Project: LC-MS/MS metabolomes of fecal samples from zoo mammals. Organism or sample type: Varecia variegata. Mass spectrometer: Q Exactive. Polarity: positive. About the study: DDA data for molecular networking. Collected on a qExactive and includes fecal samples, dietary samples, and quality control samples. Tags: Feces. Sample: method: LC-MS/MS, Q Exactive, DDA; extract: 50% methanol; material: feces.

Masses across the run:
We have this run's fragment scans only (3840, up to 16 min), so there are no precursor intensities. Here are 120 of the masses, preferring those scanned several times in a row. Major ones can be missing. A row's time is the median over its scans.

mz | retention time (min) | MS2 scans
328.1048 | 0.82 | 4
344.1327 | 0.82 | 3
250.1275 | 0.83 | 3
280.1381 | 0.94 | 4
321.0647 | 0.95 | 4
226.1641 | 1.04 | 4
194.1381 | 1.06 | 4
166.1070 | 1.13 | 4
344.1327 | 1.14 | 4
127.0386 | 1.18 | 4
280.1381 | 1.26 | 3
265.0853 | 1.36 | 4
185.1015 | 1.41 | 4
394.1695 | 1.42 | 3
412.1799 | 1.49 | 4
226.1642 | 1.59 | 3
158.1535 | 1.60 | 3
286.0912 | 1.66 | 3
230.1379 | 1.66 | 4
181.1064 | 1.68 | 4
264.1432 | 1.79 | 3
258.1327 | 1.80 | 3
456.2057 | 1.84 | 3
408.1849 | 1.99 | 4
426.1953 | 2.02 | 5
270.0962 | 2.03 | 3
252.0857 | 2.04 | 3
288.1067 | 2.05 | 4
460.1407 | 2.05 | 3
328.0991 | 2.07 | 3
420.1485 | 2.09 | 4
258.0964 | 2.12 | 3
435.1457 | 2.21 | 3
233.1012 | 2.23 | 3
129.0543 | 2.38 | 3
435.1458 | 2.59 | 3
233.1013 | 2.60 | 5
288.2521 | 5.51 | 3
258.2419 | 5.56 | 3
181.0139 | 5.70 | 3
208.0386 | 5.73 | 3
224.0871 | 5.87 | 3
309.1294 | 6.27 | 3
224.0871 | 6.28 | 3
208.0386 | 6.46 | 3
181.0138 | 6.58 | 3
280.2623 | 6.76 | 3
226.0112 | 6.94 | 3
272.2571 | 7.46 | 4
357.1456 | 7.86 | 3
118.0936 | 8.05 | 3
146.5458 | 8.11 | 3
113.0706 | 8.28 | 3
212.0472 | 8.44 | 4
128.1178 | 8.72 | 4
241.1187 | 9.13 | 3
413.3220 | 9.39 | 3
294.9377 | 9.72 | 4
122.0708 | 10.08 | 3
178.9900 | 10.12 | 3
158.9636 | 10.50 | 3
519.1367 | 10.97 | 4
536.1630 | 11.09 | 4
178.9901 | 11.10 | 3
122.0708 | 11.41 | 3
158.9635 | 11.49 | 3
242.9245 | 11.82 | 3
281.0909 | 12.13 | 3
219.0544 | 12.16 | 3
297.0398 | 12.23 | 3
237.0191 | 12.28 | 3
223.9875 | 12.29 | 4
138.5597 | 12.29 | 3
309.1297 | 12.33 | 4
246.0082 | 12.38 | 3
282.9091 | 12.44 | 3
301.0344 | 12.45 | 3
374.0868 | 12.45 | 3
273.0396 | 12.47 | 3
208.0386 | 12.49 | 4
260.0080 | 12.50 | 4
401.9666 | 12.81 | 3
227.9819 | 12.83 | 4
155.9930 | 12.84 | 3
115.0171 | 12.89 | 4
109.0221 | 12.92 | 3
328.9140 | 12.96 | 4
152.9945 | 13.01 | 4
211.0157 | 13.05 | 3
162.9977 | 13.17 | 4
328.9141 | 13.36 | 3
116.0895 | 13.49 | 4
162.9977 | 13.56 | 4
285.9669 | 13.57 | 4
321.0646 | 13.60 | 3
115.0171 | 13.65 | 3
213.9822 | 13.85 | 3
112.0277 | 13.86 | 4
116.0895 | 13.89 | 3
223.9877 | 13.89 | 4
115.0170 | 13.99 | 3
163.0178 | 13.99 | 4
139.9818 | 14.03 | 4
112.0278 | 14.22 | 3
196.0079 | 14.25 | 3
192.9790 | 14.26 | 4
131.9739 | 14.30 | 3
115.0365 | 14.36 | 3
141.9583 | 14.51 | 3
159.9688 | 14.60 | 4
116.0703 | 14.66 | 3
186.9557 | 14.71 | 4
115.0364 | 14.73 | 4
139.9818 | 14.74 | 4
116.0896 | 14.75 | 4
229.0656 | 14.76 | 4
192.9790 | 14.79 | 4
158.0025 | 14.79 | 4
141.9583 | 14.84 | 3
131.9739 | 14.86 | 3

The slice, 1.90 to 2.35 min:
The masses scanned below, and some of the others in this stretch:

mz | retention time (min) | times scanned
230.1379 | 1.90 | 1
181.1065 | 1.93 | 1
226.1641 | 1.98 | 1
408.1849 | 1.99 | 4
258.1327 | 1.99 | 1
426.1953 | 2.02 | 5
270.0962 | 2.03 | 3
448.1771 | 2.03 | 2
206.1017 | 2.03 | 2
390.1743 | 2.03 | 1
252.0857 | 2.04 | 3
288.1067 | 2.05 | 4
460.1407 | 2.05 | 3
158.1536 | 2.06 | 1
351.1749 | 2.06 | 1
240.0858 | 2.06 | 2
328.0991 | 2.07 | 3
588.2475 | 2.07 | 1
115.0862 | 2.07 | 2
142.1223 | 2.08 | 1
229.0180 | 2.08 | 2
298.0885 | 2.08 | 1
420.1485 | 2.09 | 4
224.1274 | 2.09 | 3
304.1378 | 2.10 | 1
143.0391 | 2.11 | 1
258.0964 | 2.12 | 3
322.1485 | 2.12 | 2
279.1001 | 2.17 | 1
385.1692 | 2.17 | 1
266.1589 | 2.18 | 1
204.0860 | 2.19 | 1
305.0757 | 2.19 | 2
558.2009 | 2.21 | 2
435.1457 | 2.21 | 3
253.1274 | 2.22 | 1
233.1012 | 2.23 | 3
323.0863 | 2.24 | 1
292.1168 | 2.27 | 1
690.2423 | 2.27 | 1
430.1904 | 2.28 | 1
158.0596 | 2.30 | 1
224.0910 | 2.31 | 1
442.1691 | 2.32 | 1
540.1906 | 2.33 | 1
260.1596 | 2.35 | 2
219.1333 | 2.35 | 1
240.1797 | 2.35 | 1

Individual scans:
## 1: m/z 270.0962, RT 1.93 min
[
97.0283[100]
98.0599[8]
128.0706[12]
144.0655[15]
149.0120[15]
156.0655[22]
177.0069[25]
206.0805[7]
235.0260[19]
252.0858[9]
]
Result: Composition C12H16NO6+; not identified further. Confidence 0.99.
Annotated peaks: m/z 252.0858 C12H14NO5+; m/z 206.0805 C11H12NO3+; m/z 156.0655 C7H10NO3+; m/z 144.0655 C6H10NO3+; m/z 128.0706 C6H10NO2+; m/z 98.0599 C5H8NO+; m/z 97.0283 C5H5O2+

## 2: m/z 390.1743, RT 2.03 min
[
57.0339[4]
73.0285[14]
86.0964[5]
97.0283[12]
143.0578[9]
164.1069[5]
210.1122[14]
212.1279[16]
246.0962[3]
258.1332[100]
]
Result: Best ion formula, uncertain: C17H28NO9+. Confidence 0.74.
Annotated peaks: m/z 258.1332 C12H20NO5+; m/z 212.1279 C11H18NO3+; m/z 210.1122 C11H16NO3+; m/z 164.1069 C10H14NO+; m/z 97.0283 C5H5O2+; m/z 86.0964 C5H12N+; m/z 73.0285 C3H5O2+; m/z 57.0339 C3H5O+

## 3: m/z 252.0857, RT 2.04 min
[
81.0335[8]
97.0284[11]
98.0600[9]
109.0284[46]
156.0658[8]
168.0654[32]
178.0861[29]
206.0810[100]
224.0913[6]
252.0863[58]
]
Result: Composition C12H14NO5+; not identified further. Confidence 0.99.
Annotated peaks: m/z 252.0863 C12H14NO5+ (precursor); m/z 224.0913 C11H14NO4+; m/z 206.0810 C11H12NO3+; m/z 178.0861 C10H12NO2+; m/z 168.0654 C8H10NO3+; m/z 156.0658 C7H10NO3+; m/z 109.0284 C6H5O2+; m/z 98.0600 C5H8NO+; m/z 97.0284 C5H5O2+; m/z 81.0335 C5H5O+

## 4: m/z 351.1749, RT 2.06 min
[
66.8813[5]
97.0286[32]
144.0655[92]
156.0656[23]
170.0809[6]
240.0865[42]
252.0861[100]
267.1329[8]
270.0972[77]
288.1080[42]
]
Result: Best ion formula, uncertain: C14H27N2O8+. Confidence 0.55.
Annotated peaks: m/z 288.1080 C12H18NO7+; m/z 270.0972 C12H16NO6+; m/z 267.1329 C13H19N2O4+; m/z 252.0861 C12H14NO5+; m/z 240.0865 C11H14NO5+; m/z 170.0809 C8H12NO3+; m/z 156.0656 C7H10NO3+; m/z 144.0655 C6H10NO3+; m/z 97.0286 C5H5O2+

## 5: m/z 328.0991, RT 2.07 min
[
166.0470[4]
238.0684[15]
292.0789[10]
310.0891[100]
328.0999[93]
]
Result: Likely formula C12H19NO8 ([M+Na]+, ion C12H19NNaO8+). Confidence 0.93.
Annotated peaks: m/z 328.0999 C12H19NNaO8+ (precursor); m/z 310.0891 C12H17NNaO7+; m/z 238.0684 C9H13NNaO5+

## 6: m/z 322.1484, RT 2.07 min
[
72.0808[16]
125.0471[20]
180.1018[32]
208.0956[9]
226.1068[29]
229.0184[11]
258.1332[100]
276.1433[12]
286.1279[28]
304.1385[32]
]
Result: Likely formula C13H23NO8 ([M+H]+, ion C13H24NO8+). Confidence 0.86. Likely class: Carboxylic acids and derivatives.
Annotated peaks: m/z 304.1385 C13H22NO7+; m/z 286.1279 C13H20NO6+; m/z 276.1433 C12H22NO6+; m/z 258.1332 C12H20NO5+; m/z 226.1068 C11H16NO4+; m/z 180.1018 C10H14NO2+; m/z 125.0471 C6H7NO2+•; m/z 72.0808 C4H10N+

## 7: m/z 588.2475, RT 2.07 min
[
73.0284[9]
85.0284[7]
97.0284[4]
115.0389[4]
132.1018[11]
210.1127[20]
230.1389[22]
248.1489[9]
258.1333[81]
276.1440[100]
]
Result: Formula only (level 4): ion C23H42NO16+; adduct uncertain.
Annotated peaks: m/z 276.1440 C12H22NO6+; m/z 258.1333 C12H20NO5+; m/z 248.1489 C11H22NO5+; m/z 230.1389 C11H20NO4+; m/z 210.1127 C11H16NO3+; m/z 85.0284 C4H5O2+; m/z 73.0284 C3H5O2+

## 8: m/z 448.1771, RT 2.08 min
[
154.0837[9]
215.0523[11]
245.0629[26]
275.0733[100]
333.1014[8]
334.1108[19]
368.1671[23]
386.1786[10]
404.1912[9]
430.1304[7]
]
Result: Candidate ion formulas, none certain: C17H31NNaO11+ 0.32.

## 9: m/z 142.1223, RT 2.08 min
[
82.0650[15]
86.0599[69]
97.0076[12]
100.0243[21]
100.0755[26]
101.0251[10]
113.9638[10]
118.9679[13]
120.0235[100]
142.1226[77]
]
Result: Composition C8H16NO+; not identified further.

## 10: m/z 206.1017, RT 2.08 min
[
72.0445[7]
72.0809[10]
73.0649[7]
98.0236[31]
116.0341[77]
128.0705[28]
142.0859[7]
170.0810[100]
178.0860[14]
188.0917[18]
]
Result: Likely formula C8H15NO5 ([M+H]+, ion C8H16NO5+). Confidence 0.86. Likely class: Carboxylic acids and derivatives. This scan alone may not settle the call.
Annotated peaks: m/z 188.0917 C8H14NO4+; m/z 170.0810 C8H12NO3+; m/z 142.0859 C7H12NO2+; m/z 128.0705 C6H10NO2+; m/z 116.0341 C4H6NO3+; m/z 98.0236 C4H4NO2+; m/z 73.0649 C4H9O+; m/z 72.0809 C4H10N+; m/z 72.0445 C3H6NO+

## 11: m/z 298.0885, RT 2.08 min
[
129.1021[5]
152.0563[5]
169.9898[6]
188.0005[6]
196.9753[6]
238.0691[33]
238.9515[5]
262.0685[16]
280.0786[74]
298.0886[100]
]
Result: Best ion formula, uncertain: C11H17NNaO7+. Confidence 0.87.
Annotated peaks: m/z 298.0886 C11H17NNaO7+ (precursor); m/z 280.0786 C11H15NNaO6+; m/z 238.0691 C9H13NNaO5+
Possible structures for C11H17NO7 [M+Na]+ (probability): CC(=O)NC1C(O)C=C(C=O)OC1C(O)C(O)CO (8%); C=CC(=O)N(C(C)=O)C1C(O)OC(CO)C(O)C1O (6%); CC(=O)NC1C(O)C=C(C(=O)O)OC1C(O)CCO (in silico) (5%); none of these (81%)

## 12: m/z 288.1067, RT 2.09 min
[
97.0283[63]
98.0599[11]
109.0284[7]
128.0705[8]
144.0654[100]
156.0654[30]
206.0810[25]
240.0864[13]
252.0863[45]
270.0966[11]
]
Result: Composition C12H18NO7+; not identified further. Confidence 0.99.
Annotated peaks: m/z 270.0966 C12H16NO6+; m/z 252.0863 C12H14NO5+; m/z 240.0864 C11H14NO5+; m/z 206.0810 C11H12NO3+; m/z 156.0654 C7H10NO3+; m/z 144.0654 C6H10NO3+; m/z 128.0705 C6H10NO2+; m/z 109.0284 C6H5O2+; m/z 98.0599 C5H8NO+; m/z 97.0283 C5H5O2+

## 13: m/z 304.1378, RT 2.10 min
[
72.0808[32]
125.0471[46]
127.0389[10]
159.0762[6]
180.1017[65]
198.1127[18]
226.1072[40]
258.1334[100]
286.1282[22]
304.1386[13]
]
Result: Appears at about the same time as scan 6, and together they fit one molecule, C13H23NO8, as [M+H]+ there and [M+H-H2O]+ here. The ion is then C13H22NO7+.
Annotated peaks: m/z 304.1386 C13H22NO7+ (precursor); m/z 286.1282 C13H20NO6+; m/z 258.1334 C12H20NO5+; m/z 226.1072 C11H16NO4+; m/z 198.1127 C10H16NO3+; m/z 180.1017 C10H14NO2+; m/z 127.0389 C6H7O3+; m/z 125.0471 C6H7NO2+•; m/z 72.0808 C4H10N+

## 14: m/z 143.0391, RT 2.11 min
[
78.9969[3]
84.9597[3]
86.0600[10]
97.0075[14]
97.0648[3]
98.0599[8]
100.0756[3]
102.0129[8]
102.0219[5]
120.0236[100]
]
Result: Small ions: 98.0599 C5H8NO+.

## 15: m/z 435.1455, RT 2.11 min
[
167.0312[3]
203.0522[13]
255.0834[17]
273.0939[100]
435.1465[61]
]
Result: Likely formula C16H28O12 ([M+Na]+, ion C16H28NaO12+). Confidence 0.99.
Annotated peaks: m/z 435.1465 C16H28NaO12+ (precursor); m/z 273.0939 C10H18NaO7+; m/z 255.0834 C10H16NaO6+; m/z 203.0522 C6H12NaO6+

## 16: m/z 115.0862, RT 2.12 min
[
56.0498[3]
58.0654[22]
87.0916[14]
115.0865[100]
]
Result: Tentatively 1,3-Dimethyl-2-imidazolidinone, CN1CCN(C)C1=O (C5H10N2O, [M+H]+). Confidence 0.68.
Annotated peaks: m/z 115.0865 C5H11N2O+ (precursor); m/z 87.0916 C4H11N2+; m/z 58.0654 C3H8N+; m/z 56.0498 C3H6N+
Possible structures for C5H10N2O [M+H]+ (probability): 1,3-Dimethyl-2-imidazolidinone, CN1CCN(C)C1=O (68%); 1-methylpiperazin-2-one, CN1CCNCC1=O (7%); none of these (25%)

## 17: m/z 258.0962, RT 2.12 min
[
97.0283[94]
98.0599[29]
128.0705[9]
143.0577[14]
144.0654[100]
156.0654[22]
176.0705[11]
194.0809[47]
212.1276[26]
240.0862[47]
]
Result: Likely formula C11H15NO6 ([M+H]+, ion C11H16NO6+). Confidence 0.96.
Annotated peaks: m/z 240.0862 C11H14NO5+; m/z 194.0809 C10H12NO3+; m/z 176.0705 C10H10NO2+; m/z 156.0654 C7H10NO3+; m/z 144.0654 C6H10NO3+; m/z 128.0705 C6H10NO2+; m/z 98.0599 C5H8NO+; m/z 97.0283 C5H5O2+

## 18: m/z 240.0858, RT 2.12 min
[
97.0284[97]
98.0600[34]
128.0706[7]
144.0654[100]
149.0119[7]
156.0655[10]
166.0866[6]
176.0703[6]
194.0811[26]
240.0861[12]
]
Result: Elutes with scan 17, and together they fit one molecule, C11H15NO6, as [M+H]+ there and [M+H-H2O]+ here. That would make the ion C11H14NO5+.
Annotated peaks: m/z 240.0861 C11H14NO5+ (precursor); m/z 194.0811 C10H12NO3+; m/z 176.0703 C10H10NO2+; m/z 166.0866 C9H12NO2+; m/z 156.0655 C7H10NO3+; m/z 144.0654 C6H10NO3+; m/z 128.0706 C6H10NO2+; m/z 98.0600 C5H8NO+; m/z 97.0284 C5H5O2+

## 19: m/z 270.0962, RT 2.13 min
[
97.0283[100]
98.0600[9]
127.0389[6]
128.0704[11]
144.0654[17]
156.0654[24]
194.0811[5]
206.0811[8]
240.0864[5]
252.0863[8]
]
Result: Composition C12H16NO6+; not identified further. Confidence 0.99.
Annotated peaks: m/z 252.0863 C12H14NO5+; m/z 240.0864 C11H14NO5+; m/z 206.0811 C11H12NO3+; m/z 194.0811 C10H12NO3+; m/z 156.0654 C7H10NO3+; m/z 144.0654 C6H10NO3+; m/z 128.0704 C6H10NO2+; m/z 127.0389 C6H7O3+; m/z 98.0600 C5H8NO+; m/z 97.0283 C5H5O2+

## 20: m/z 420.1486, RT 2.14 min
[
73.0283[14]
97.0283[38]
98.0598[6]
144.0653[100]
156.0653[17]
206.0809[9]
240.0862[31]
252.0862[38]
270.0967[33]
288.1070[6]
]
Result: Composition C17H26NO11+; not identified further. Confidence 0.93.
Annotated peaks: m/z 288.1070 C12H18NO7+; m/z 270.0967 C12H16NO6+; m/z 252.0862 C12H14NO5+; m/z 240.0862 C11H14NO5+; m/z 206.0809 C11H12NO3+; m/z 156.0653 C7H10NO3+; m/z 144.0653 C6H10NO3+; m/z 98.0598 C5H8NO+; m/z 97.0283 C5H5O2+; m/z 73.0283 C3H5O2+

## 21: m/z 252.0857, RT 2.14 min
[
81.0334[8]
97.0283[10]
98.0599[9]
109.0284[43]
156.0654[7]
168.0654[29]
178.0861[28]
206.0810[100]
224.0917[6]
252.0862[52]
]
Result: Composition C12H14NO5+; not identified further. Confidence 0.99.
Annotated peaks: m/z 252.0862 C12H14NO5+ (precursor); m/z 224.0917 C11H14NO4+; m/z 206.0810 C11H12NO3+; m/z 178.0861 C10H12NO2+; m/z 168.0654 C8H10NO3+; m/z 156.0654 C7H10NO3+; m/z 109.0284 C6H5O2+; m/z 98.0599 C5H8NO+; m/z 97.0283 C5H5O2+; m/z 81.0334 C5H5O+

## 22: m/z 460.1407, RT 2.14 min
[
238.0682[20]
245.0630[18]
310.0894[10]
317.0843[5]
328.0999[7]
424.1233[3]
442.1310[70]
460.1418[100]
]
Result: Precursor loses H2O to 442.1310. Candidate ion formulas, none certain: C17H27NNaO12+ 0.62; C23H26NO7S+ 0.34. The first would be C17H27NO12 as [M+Na]+. Under C17H27NNaO12+: assigned product ions: 442.1310 C17H25NNaO11+, 328.0999 C12H19NNaO8+, 317.0843 C11H18NaO9+, 310.0894 C12H17NNaO7+, 245.0630 C8H14NaO7+, 238.0682 C9H13NNaO5+.

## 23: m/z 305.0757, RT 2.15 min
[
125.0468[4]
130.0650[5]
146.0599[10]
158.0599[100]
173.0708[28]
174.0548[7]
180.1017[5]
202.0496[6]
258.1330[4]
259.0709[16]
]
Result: Likely formula C14H12N2O6 ([M+H]+, ion C14H13N2O6+). Confidence 0.88.
Annotated peaks: m/z 259.0709 C13H11N2O4+; m/z 202.0496 C11H8NO3+; m/z 174.0548 C10H8NO2+; m/z 173.0708 C10H9N2O+; m/z 158.0599 C10H8NO+; m/z 146.0599 C9H8NO+; m/z 130.0650 C9H8N+

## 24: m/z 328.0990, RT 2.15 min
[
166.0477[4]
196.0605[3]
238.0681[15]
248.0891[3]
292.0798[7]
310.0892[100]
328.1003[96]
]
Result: Likely formula C12H19NO8 ([M+Na]+, ion C12H19NNaO8+). Confidence 0.93.
Annotated peaks: m/z 328.1003 C12H19NNaO8+ (precursor); m/z 310.0892 C12H17NNaO7+; m/z 238.0681 C9H13NNaO5+

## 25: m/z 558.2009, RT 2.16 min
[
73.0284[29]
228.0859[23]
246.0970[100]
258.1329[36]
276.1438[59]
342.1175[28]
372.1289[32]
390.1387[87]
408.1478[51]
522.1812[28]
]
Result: Composition C21H36NO16+; not identified further. Confidence 0.99.
Annotated peaks: m/z 522.1812 C21H32NO14+; m/z 390.1387 C16H24NO10+; m/z 276.1438 C12H22NO6+; m/z 258.1329 C12H20NO5+; m/z 246.0970 C10H16NO6+; m/z 228.0859 C10H14NO5+; m/z 73.0284 C3H5O2+

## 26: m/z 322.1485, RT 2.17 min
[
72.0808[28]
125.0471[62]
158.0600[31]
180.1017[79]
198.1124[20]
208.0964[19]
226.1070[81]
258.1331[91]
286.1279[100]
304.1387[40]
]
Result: Likely formula C13H23NO8 ([M+H]+, ion C13H24NO8+). Confidence 0.87.
Annotated peaks: m/z 304.1387 C13H22NO7+; m/z 286.1279 C13H20NO6+; m/z 258.1331 C12H20NO5+; m/z 226.1070 C11H16NO4+; m/z 208.0964 C11H14NO3+; m/z 198.1124 C10H16NO3+; m/z 180.1017 C10H14NO2+; m/z 158.0600 C10H8NO+; m/z 125.0471 C6H7NO2+•; m/z 72.0808 C4H10N+

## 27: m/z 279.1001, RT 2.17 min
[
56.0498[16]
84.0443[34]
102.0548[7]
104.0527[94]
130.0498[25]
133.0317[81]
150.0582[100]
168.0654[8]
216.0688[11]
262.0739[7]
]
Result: Putatively gamma-Glutamylmethionine (C10H18N2O5S, [M+H]+): CSCCC(NC(=O)CCC(N)C(=O)O)C(=O)O. Compound class: Organic acids and derivatives > Carboxylic acids and derivatives.
Annotated peaks: m/z 262.0739 C10H16NO5S+; m/z 216.0688 C9H14NO3S+; m/z 168.0654 C8H10NO3+; m/z 150.0582 C5H12NO2S+ (*NC(CCSC)C(=O)O); m/z 133.0317 C5H9O2S+ (*C(CCSC)C(=O)O); m/z 130.0498 C5H8NO3+ (*C(=O)CCC(N)C(=O)O); m/z 104.0527 C4H10NS+; m/z 102.0548 C4H8NO2+ (*CCC(N)C(=O)O); m/z 84.0443 C4H6NO+; m/z 56.0498 C3H6N+

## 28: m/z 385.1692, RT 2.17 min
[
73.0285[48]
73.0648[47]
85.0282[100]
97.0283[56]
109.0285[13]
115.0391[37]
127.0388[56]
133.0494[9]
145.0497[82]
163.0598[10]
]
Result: Likely formula C15H28O11 ([M+H]+, ion C15H29O11+). Confidence 0.97.
Annotated peaks: m/z 163.0598 C6H11O5+; m/z 145.0497 C6H9O4+; m/z 133.0494 C5H9O4+; m/z 127.0388 C6H7O3+; m/z 115.0391 C5H7O3+; m/z 109.0285 C6H5O2+; m/z 97.0283 C5H5O2+; m/z 85.0282 C4H5O2+; m/z 73.0648 C4H9O+; m/z 73.0285 C3H5O2+

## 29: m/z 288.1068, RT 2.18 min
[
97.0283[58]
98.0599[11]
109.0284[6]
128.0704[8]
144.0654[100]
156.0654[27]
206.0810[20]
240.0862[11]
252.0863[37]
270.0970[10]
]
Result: Composition C12H18NO7+; not identified further. Confidence 0.99.
Annotated peaks: m/z 270.0970 C12H16NO6+; m/z 252.0863 C12H14NO5+; m/z 240.0862 C11H14NO5+; m/z 206.0810 C11H12NO3+; m/z 156.0654 C7H10NO3+; m/z 144.0654 C6H10NO3+; m/z 128.0704 C6H10NO2+; m/z 109.0284 C6H5O2+; m/z 98.0599 C5H8NO+; m/z 97.0283 C5H5O2+

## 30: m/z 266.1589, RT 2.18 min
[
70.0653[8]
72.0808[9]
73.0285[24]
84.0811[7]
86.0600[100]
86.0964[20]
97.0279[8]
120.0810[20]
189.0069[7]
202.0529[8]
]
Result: Best ion formula, uncertain: C11H24NO6+. Confidence 0.55.
Annotated peaks: m/z 120.0810 C8H10N+; m/z 97.0279 C5H5O2+; m/z 86.0964 C5H12N+; m/z 86.0600 C4H8NO+; m/z 84.0811 C5H10N+; m/z 73.0285 C3H5O2+; m/z 72.0808 C4H10N+; m/z 70.0653 C4H8N+

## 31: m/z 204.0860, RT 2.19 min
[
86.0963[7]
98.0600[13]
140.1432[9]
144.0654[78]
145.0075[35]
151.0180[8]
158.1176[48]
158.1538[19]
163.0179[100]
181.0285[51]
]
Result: Composition C8H14NO5+; not identified further. This scan alone may not settle the call. Some main peaks are unassigned, so the spectrum may be mixed.

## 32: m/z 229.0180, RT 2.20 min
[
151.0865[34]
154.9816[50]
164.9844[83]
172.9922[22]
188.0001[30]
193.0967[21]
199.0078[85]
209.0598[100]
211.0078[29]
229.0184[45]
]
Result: Reads as iron adduct ion (FeC5H17O4S+). This scan alone may not settle the call. Confidence 0.87.

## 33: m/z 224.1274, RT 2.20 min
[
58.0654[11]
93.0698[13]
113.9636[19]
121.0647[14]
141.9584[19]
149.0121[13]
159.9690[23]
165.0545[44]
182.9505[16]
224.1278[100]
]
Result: Best ion formula, uncertain: C12H18NO3+. This scan alone may not settle the call.

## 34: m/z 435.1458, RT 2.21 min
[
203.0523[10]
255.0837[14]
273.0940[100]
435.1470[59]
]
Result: Likely formula C16H28O12 ([M+Na]+, ion C16H28NaO12+). Confidence 0.99.
Annotated peaks: m/z 435.1470 C16H28NaO12+ (precursor); m/z 273.0940 C10H18NaO7+; m/z 255.0837 C10H16NaO6+; m/z 203.0523 C6H12NaO6+

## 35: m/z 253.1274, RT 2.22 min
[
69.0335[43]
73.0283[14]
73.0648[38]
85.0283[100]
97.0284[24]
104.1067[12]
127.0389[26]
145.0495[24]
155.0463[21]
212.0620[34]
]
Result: Likely formula C10H20O7 ([M+H]+, ion C10H21O7+). Confidence 0.93.
Annotated peaks: m/z 127.0389 C6H7O3+; m/z 97.0284 C5H5O2+; m/z 85.0283 C4H5O2+; m/z 73.0648 C4H9O+; m/z 73.0283 C3H5O2+; m/z 69.0335 C4H5O+

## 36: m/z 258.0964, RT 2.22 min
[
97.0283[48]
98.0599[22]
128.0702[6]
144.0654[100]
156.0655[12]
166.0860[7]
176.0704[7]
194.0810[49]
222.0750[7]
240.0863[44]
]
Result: Likely formula C11H15NO6 ([M+H]+, ion C11H16NO6+). Confidence 0.97.
Annotated peaks: m/z 240.0863 C11H14NO5+; m/z 222.0750 C11H12NO4+; m/z 194.0810 C10H12NO3+; m/z 176.0704 C10H10NO2+; m/z 166.0860 C9H12NO2+; m/z 156.0655 C7H10NO3+; m/z 144.0654 C6H10NO3+; m/z 128.0702 C6H10NO2+; m/z 98.0599 C5H8NO+; m/z 97.0283 C5H5O2+

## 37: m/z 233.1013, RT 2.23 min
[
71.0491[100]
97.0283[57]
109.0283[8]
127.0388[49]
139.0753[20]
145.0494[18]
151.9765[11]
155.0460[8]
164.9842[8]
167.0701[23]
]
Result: Likely formula C10H18O7 ([M+H-H2O]+, ion C10H17O6+). This scan alone may not settle the call. Confidence 0.76.
Annotated peaks: m/z 167.0701 C9H11O3+; m/z 145.0494 C6H9O4+; m/z 139.0753 C8H11O2+; m/z 127.0388 C6H7O3+; m/z 109.0283 C6H5O2+; m/z 97.0283 C5H5O2+; m/z 71.0491 C4H7O+
Possible structures for C10H18O7 [M+H-H2O]+ (probability): CC(C)C(=O)OC1C(CO)OC(O)C(O)C1O (6%); CCCC(=O)OC(C(O)C=O)C(O)C(O)CO (4%); CC(C)C(=O)OCC(O)C(O)C(O)C(O)C=O (3%); CC(C)C(=O)OC1C(O)C(O)OC(CO)C1O (in silico) (3%); none of these (84%)

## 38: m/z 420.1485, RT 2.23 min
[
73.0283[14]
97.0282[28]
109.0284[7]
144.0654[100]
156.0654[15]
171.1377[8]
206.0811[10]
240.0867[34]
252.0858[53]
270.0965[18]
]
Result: Composition C17H26NO11+; not identified further. Confidence 0.93.
Annotated peaks: m/z 270.0965 C12H16NO6+; m/z 252.0858 C12H14NO5+; m/z 240.0867 C11H14NO5+; m/z 206.0811 C11H12NO3+; m/z 171.1377 C10H19O2+; m/z 156.0654 C7H10NO3+; m/z 144.0654 C6H10NO3+; m/z 109.0284 C6H5O2+; m/z 97.0282 C5H5O2+; m/z 73.0283 C3H5O2+

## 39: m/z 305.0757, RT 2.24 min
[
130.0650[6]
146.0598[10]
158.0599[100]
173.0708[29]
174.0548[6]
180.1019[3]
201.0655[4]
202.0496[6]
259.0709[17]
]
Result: Likely formula C14H12N2O6 ([M+H]+, ion C14H13N2O6+). Confidence 0.89.
Annotated peaks: m/z 259.0709 C13H11N2O4+; m/z 202.0496 C11H8NO3+; m/z 201.0655 C11H9N2O2+; m/z 174.0548 C10H8NO2+; m/z 173.0708 C10H9N2O+; m/z 158.0599 C10H8NO+; m/z 146.0598 C9H8NO+; m/z 130.0650 C9H8N+

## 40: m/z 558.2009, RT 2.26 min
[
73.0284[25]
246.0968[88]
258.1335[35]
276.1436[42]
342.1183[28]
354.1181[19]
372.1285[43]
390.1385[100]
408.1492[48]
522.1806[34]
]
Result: Composition C21H36NO16+; not identified further. Confidence 0.99.
Annotated peaks: m/z 522.1806 C21H32NO14+; m/z 408.1492 C16H26NO11+; m/z 390.1385 C16H24NO10+; m/z 276.1436 C12H22NO6+; m/z 258.1335 C12H20NO5+; m/z 246.0968 C10H16NO6+; m/z 73.0284 C3H5O2+

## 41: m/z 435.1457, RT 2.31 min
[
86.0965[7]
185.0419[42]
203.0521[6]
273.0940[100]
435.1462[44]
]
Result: Likely formula C16H28O12 ([M+Na]+, ion C16H28NaO12+). Confidence 0.99.
Annotated peaks: m/z 435.1462 C16H28NaO12+ (precursor); m/z 273.0940 C10H18NaO7+; m/z 203.0521 C6H12NaO6+; m/z 185.0419 C6H10NaO5+
Possible structures for C16H28O12 [M+Na]+ (probability): CCCC(=O)OCC1OC(OC2(CO)OC(CO)C(O)C2O)C(O)C(O)C1O (5%); CC(C)C(=O)OCC1OC(OC2(CO)OC(CO)C(O)C2O)C(O)C(O)C1O (3%); CC(C)C(=O)OCC1(OC2OC(CO)C(O)C(O)C2O)OC(CO)C(O)C1O (3%); none of these (89%)

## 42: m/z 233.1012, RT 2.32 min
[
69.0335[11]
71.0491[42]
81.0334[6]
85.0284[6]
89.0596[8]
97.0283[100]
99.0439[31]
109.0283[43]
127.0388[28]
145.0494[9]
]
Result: Composition C10H17O6+; not identified further. Confidence 1.00.
Annotated peaks: m/z 145.0494 C6H9O4+; m/z 127.0388 C6H7O3+; m/z 109.0283 C6H5O2+; m/z 99.0439 C5H7O2+; m/z 97.0283 C5H5O2+; m/z 89.0596 C4H9O2+; m/z 85.0284 C4H5O2+; m/z 81.0334 C5H5O+; m/z 71.0491 C4H7O+; m/z 69.0335 C4H5O+

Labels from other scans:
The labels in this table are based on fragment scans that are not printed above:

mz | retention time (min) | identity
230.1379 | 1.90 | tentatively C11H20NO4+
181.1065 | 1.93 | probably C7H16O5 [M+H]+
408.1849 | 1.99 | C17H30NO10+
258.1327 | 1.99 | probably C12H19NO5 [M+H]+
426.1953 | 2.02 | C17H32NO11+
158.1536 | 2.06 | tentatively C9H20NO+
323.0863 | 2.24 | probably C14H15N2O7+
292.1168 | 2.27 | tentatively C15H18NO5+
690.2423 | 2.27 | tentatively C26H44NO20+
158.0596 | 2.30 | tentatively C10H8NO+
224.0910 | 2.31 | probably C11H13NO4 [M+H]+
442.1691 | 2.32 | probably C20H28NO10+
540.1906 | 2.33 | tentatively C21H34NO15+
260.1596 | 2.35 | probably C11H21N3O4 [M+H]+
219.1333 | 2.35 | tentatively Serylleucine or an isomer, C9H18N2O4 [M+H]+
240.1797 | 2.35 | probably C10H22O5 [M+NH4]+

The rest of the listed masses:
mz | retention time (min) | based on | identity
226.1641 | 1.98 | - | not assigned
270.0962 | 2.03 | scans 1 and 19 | C12H16NO6+
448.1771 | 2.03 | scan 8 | not assigned
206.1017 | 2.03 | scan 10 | probably C8H15NO5 [M+H]+
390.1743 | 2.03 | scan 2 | tentatively C17H28NO9+
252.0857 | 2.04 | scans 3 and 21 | C12H14NO5+
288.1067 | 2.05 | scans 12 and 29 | C12H18NO7+
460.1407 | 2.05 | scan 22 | not assigned
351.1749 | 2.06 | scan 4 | tentatively C14H27N2O8+
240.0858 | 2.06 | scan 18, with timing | probably [M+H-H2O]+ of the molecule that gives 258.0964 (C11H15NO6)
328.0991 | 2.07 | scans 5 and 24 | probably C12H19NO8 [M+Na]+
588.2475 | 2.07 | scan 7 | C23H42NO16+
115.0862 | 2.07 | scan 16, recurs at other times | tentatively 1,3-Dimethyl-2-imidazolidinone, C5H10N2O [M+H]+ (perhaps background, or a peak's tail)
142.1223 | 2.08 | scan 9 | probably C8H16NO+
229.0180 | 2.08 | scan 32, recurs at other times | probably an iron adduct ion (perhaps background, or a peak's tail)
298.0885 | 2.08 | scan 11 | tentatively C11H17NNaO7+
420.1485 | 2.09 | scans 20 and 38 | C17H26NO11+
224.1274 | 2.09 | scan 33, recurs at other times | tentatively C12H18NO3+ (perhaps background, or a peak's tail)
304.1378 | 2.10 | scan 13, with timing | probably [M+H-H2O]+ of the molecule that gives 322.1485 (C13H23NO8)
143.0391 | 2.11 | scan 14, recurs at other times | not assigned (perhaps background, or a peak's tail)
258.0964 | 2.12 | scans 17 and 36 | probably C11H15NO6 [M+H]+
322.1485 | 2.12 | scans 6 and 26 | probably C13H23NO8 [M+H]+
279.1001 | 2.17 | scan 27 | putatively gamma-Glutamylmethionine, C10H18N2O5S [M+H]+
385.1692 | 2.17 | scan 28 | probably C15H28O11 [M+H]+
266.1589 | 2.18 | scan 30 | tentatively C11H24NO6+
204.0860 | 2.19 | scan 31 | probably C8H14NO5+ (the spectrum may be mixed)
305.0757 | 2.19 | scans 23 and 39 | probably C14H12N2O6 [M+H]+
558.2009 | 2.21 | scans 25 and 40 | C21H36NO16+
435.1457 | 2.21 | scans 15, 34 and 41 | probably C16H28O12 [M+Na]+
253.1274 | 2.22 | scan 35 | probably C10H20O7 [M+H]+
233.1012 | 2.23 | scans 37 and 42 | probably C10H18O7 [M+H-H2O]+
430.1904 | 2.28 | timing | probably [M+NH4]+ of the molecule that gives 435.1457 (C16H28O12)

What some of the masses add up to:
- At 2.12 min, 2 masses probably come from one molecule, C11H15NO6: 258.0964 [M+H]+ and 240.0858 [M+H-H2O]+.
- At 2.12 min, 2 masses probably come from one molecule, C13H23NO8: 322.1485 [M+H]+ and 304.1378 [M+H-H2O]+.
- At 2.21 min, 2 masses probably come from one molecule, C16H28O12: 435.1457 [M+Na]+ and 430.1904 [M+NH4]+.